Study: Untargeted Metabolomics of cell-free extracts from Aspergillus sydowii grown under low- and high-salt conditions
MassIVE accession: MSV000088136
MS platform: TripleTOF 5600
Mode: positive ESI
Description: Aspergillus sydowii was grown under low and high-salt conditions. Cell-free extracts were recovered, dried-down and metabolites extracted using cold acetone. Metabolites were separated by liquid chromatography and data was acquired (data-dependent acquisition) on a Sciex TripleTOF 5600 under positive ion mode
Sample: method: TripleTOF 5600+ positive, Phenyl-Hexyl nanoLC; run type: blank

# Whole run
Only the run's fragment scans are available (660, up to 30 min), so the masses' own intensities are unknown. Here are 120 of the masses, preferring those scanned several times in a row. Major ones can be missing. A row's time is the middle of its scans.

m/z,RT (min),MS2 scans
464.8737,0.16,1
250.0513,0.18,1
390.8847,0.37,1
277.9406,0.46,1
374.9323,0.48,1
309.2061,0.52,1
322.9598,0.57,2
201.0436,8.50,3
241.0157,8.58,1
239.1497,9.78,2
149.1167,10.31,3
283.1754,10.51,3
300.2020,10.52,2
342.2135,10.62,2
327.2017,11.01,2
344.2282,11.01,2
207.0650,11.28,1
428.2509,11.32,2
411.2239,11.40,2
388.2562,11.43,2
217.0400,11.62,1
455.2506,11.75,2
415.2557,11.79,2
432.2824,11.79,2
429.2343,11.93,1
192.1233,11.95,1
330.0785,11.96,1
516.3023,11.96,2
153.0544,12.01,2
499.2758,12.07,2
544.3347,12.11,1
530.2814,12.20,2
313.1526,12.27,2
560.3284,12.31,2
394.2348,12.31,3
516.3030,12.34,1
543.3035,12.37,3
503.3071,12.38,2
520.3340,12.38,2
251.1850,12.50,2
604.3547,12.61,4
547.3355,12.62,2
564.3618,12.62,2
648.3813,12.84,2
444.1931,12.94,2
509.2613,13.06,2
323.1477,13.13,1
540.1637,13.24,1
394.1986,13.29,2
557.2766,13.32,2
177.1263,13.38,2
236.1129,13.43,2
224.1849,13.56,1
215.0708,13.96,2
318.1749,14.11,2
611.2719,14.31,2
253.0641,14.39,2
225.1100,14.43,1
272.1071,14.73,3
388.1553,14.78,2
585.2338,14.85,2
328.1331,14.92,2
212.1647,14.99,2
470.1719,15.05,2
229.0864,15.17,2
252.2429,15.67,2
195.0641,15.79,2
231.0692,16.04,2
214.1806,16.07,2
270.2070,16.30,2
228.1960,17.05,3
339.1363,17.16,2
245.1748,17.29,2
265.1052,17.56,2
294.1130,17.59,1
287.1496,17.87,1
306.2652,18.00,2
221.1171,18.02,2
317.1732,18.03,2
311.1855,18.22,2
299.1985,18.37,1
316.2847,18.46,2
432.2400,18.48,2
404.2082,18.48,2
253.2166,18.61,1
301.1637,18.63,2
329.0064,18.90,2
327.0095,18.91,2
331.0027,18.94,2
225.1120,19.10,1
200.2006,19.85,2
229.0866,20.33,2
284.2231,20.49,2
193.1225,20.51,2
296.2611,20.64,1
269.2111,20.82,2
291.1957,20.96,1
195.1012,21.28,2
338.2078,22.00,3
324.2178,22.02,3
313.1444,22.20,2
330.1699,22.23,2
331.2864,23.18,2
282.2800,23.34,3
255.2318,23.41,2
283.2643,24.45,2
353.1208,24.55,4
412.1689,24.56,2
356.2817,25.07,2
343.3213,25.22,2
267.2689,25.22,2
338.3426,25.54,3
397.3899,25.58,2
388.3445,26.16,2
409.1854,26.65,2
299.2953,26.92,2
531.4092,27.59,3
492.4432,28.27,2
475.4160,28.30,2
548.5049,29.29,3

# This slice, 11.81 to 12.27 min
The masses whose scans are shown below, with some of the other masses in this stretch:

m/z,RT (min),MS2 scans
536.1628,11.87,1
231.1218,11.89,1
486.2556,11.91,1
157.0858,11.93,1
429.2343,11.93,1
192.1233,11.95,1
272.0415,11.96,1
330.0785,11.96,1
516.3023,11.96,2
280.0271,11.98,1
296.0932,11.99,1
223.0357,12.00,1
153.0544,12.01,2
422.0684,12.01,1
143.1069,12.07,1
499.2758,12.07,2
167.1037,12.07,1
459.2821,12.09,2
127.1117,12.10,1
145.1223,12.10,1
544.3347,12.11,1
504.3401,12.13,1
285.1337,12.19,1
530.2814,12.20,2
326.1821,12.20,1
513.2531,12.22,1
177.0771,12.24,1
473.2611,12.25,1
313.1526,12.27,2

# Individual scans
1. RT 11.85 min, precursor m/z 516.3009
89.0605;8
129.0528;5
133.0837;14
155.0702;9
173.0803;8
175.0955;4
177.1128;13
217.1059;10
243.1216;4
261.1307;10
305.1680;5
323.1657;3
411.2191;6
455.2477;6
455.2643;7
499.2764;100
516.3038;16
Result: Precursor loses NH3 to 499.2764. By mass alone: 89.0605 C4H9O2+.

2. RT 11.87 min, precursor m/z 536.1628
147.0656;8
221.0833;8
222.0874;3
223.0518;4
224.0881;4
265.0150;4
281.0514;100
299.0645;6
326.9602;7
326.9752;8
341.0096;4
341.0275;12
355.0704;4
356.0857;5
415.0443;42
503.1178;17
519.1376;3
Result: Likely siloxane background ion. (p = 0.95)

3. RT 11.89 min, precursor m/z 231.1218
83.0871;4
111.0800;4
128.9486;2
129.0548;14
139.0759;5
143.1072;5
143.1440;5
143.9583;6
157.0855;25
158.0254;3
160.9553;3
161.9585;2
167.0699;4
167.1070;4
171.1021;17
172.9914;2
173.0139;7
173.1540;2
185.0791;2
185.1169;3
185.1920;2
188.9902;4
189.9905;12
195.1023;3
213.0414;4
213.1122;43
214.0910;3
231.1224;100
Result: Ion C11H19O5+; neutral C11H18O5, RDBE 3; structure open.
Annotated peaks: 83.0871 C6H11+ | 111.0800 C7H11O+ | 129.0548 C6H9O3+ | 139.0759 C8H11O2+ (loss of C3H8O3) | 143.1072 C8H15O2+ (loss of C3H4O3) | 143.1440 C9H19O+ (loss of C2O4) | 157.0855 C8H13O3+ (loss of C3H6O2) | 167.0699 C9H11O3+ | 167.1070 C10H15O2+ (loss of CH2O2 + H2O) | 171.1021 C9H15O3+ (loss of C2H4O2) | 185.1169 C10H17O3+ (loss of CH2O2) | 195.1023 C11H15O3+ (loss of 2 H2O) | 213.1122 C11H17O4+ (loss of H2O) | 231.1224 C11H19O5+ (precursor)

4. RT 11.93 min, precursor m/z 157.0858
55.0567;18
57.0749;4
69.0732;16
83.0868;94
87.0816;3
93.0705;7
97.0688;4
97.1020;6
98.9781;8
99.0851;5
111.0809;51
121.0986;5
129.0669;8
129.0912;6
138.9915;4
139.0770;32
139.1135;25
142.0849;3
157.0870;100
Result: The ion is C8H13O3+. This scan alone may not settle the call. (p = 0.93).
Annotated peaks: 83.0868 C6H11+ (loss of C2H2O3) | 93.0705 C7H9+ (loss of CH2O2 + H2O) | 111.0809 C7H11O+ (loss of CH2O2) | 129.0912 C7H13O2+ (loss of CO) | 139.0770 C8H11O2+ (loss of H2O) | 157.0870 C8H13O3+ (precursor)

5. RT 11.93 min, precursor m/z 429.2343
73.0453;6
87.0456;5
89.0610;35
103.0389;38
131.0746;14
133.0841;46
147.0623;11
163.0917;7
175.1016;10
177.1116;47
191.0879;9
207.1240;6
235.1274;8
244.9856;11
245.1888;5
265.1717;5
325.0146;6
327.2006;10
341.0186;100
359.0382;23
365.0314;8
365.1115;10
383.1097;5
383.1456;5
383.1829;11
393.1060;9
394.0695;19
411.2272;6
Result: The ion is C18H37O11+. Much of the strong signal is not assigned to this ion.

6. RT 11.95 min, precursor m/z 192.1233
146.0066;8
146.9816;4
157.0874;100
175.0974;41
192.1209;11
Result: The ion is C8H18NO4+. (p = 0.95).
Annotated peaks: 157.0874 C8H13O3+ (loss of H2O + NH3) | 175.0974 C8H15O4+ (loss of NH3)

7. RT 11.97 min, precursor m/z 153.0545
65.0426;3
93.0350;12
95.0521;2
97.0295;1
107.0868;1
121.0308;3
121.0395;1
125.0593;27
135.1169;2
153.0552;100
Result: Tentative formulas, best first: C8H9O3+, score 0.89. If right, neutral C8H8O3, [M+H]+. Under C8H9O3+: fragments: 125.0593 C7H9O2+, 93.0350 C6H5O+. Precursor loses CO to 125.0593.

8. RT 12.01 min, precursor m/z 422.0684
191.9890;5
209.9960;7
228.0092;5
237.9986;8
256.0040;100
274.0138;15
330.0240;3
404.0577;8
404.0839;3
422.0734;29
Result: Tentative formulas, best first: C14H20N3O8S2+, score 0.20; C20H17NNaO6S+, score 0.14.

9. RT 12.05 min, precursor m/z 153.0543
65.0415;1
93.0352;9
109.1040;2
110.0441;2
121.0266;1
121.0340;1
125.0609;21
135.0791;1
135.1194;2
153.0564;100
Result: Tentative formulas, best first: C8H9O3+, score 0.74. If right, neutral C8H8O3, [M+H]+. Under C8H9O3+: peaks explained: 125.0609 C7H9O2+, 93.0352 C6H5O+.

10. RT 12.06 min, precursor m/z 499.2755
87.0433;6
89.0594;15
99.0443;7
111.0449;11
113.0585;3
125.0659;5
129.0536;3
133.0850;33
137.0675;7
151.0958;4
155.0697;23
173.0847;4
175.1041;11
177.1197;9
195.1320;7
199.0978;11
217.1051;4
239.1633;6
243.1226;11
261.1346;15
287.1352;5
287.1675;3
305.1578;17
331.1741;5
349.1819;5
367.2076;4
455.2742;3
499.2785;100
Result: Likely formula C22H42O12 ([M+H]+, ion C22H43O12+).

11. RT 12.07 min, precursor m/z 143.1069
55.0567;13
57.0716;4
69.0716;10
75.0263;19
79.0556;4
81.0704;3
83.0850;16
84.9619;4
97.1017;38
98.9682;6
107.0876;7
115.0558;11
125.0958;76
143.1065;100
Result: Tentative formulas, best first: C8H15O2+, score 0.94. If right, neutral C8H14O2, [M+H]+. Under C8H15O2+: fragment formulas: 125.0958 C8H13O+, 97.1017 C7H13+, 83.0850 C6H11+, 79.0556 C6H7+, 69.0716 C5H9+. Precursor loses H2O to 125.0958, CH2O2 to 97.1017, C2H4O2 to 83.0850.

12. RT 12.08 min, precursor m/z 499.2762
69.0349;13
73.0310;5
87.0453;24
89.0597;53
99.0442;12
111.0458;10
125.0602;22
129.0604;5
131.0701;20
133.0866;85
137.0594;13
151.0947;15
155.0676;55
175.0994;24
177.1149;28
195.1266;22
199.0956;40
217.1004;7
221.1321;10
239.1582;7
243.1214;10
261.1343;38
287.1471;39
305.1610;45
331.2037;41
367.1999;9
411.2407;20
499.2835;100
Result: By mass alone: 111.0458 C6H7O2+, 89.0597 C4H9O2+, 87.0453 C4H7O2+, 69.0349 C4H5O+. Often a marker: 89.0597 (polyethylene glycol unit); isomers are possible.

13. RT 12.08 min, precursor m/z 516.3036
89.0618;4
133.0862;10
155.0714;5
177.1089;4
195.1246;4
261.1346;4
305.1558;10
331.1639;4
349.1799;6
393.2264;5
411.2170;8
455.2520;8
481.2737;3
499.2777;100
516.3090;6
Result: [M+NH4]+ of C22H42O12; best candidate, uncertain: OCCOCCOCCOCCOC1COC2C(OCCOCCOCCOCCO)COC12. (p = 0.56).
Annotated peaks: 133.0862 C6H13O3+ | 155.0714 C8H11O3+ | 455.2520 C20H39O11+ (loss of C2H7NO) | 499.2777 C22H43O12+ (loss of NH3) | 516.3090 C22H46NO12+ (precursor)
Ranked candidates for C22H42O12 [M+NH4]+: OCCOCCOCCOCCOC1COC2C(OCCOCCOCCOCCO)COC12 0.56 | O=C(CCCCC(=O)OCCOCCOCCOCCO)OCCOCCOCCOCCO 0.07 | something else 0.37

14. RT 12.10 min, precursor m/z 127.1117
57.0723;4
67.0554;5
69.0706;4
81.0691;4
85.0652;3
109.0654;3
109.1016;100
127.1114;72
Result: The ion is C8H15O+. (p = 1.00).
Annotated peaks: 67.0554 C5H7+ (loss of C3H8O) | 109.1016 C8H13+ (loss of H2O) | 127.1114 C8H15O+ (precursor)

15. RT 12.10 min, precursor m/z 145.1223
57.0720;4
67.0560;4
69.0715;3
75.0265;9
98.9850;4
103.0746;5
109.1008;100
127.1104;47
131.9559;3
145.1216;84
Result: The ion is C8H17O2+. This ion alone may not settle the call. (p = 0.94).
Annotated peaks: 103.0746 C5H11O2+ (loss of C3H6) | 109.1008 C8H13+ (loss of 2 H2O) | 145.1216 C8H17O2+ (precursor)

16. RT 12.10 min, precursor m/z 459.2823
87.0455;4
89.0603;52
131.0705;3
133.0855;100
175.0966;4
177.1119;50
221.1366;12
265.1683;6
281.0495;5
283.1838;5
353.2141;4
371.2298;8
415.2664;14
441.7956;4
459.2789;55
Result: [M+H]+ of C20H42O11. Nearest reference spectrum decaethylene glycol, OCCOCCOCCOCCOCCOCCOCCOCCOCCOCCO; the fit is partial, so an isomer is as likely. Class: Organic oxygen compounds > Organooxygen compounds.
Annotated peaks: 87.0455 C4H7O2+ | 89.0603 C4H9O2+ | 131.0705 C6H11O3+ | 133.0855 C6H13O3+ | 175.0966 C8H15O4+ | 177.1119 C8H17O4+ | 371.2298 C16H35O9+ (loss of C4H8O2) | 459.2789 C20H43O11+ (precursor)

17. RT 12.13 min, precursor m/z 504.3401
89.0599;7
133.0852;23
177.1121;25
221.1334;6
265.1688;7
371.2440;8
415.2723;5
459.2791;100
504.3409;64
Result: Best ion formula, uncertain: C22H50NO11+. (p = 0.50).
Annotated peaks: 89.0599 C4H9O2+ | 177.1121 C8H17O4+ | 221.1334 C17H17+ | 371.2440 C20H35O6+ | 415.2723 C22H39O7+ | 459.2791 C20H43O11+ (loss of C2H7N) | 504.3409 C22H50NO11+ (precursor)
Ranked candidates for C22H46O11 [M+NH4]+: CCOCCOCCOCCOCCOCCOCCOCCOCCOCCOCCO 0.43 | something else 0.57

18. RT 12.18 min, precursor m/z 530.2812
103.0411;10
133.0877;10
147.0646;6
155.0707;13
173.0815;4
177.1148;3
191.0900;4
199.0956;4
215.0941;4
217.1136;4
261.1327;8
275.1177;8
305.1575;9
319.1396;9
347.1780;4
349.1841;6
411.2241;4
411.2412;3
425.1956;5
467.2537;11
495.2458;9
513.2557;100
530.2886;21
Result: Tentative formulas, best first: C29H38F2N3O4+, score 0.14. Precursor loses NH3 to 513.2557.

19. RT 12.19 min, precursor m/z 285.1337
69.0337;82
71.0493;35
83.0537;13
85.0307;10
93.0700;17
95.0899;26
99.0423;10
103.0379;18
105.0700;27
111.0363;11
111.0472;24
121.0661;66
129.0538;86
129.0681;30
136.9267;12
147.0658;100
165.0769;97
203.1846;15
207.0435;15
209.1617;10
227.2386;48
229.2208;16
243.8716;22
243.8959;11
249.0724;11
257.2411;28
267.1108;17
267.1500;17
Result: Precursor loses C6H12O6 to 105.0700.

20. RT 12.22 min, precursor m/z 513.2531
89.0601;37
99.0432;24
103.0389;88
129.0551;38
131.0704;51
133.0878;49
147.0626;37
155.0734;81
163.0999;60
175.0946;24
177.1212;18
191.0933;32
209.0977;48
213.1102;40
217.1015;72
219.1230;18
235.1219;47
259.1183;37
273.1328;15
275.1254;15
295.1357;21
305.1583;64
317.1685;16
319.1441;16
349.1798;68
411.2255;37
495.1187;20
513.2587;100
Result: By mass alone: 103.0389 C4H7O3+, 89.0601 C4H9O2+. Often a marker: 89.0601 (polyethylene glycol unit); isomers are possible.

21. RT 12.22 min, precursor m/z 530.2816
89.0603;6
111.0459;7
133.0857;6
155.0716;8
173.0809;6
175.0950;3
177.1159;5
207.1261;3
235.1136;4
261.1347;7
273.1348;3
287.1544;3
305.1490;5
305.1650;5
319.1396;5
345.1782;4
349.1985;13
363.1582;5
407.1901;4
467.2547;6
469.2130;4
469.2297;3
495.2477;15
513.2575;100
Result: Tentative formulas, best first: C26H41N3NaO7+, score 0.09. Precursor loses NH3 to 513.2575, H2O + NH3 to 495.2477. By mass alone: 111.0459 C6H7O2+, 89.0603 C4H9O2+.

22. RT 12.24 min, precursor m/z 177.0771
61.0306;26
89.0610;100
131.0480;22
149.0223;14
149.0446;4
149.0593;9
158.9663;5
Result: Tentative formulas, best first: C7H13O5+, score 0.21. By mass alone: 89.0610 C4H9O2+. Often a marker: 89.0610 (polyethylene glycol unit); isomers are possible.

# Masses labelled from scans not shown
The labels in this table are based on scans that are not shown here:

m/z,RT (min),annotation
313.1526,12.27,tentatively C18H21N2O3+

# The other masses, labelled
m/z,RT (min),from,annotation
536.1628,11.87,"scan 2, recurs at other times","probably a siloxane background ion (perhaps background, or a peak's tail)"
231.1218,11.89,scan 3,C11H19O5+
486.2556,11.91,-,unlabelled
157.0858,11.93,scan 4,probably C8H13O3+
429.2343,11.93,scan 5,probably C18H37O11+ (the spectrum may be mixed)
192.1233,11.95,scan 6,C8H18NO4+
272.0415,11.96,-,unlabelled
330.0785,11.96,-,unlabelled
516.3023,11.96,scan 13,"tentatively OCCOCCOCCOCCOC1COC2C(OCCOCCOCCOCCO)COC12, C22H42O12 [M+NH4]+, usually a lab contaminant"
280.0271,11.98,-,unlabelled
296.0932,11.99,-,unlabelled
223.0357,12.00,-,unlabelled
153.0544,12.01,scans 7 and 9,unlabelled
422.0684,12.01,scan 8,unlabelled
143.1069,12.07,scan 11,unlabelled
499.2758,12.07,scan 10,"probably C22H42O12 [M+H]+, in a PEG-type series, so probably a contaminant"
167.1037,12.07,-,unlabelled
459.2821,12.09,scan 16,"tentatively decaethylene glycol or an isomer, C20H42O11 [M+H]+, usually a lab contaminant"
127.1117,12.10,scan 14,C8H15O+
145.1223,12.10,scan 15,probably C8H17O2+
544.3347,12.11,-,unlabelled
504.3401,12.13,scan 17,"tentatively C22H50NO11+, in a PEG-type series, so probably a contaminant"
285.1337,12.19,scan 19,unlabelled
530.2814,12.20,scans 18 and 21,unlabelled
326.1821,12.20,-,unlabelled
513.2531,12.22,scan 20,unlabelled
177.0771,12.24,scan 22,unlabelled
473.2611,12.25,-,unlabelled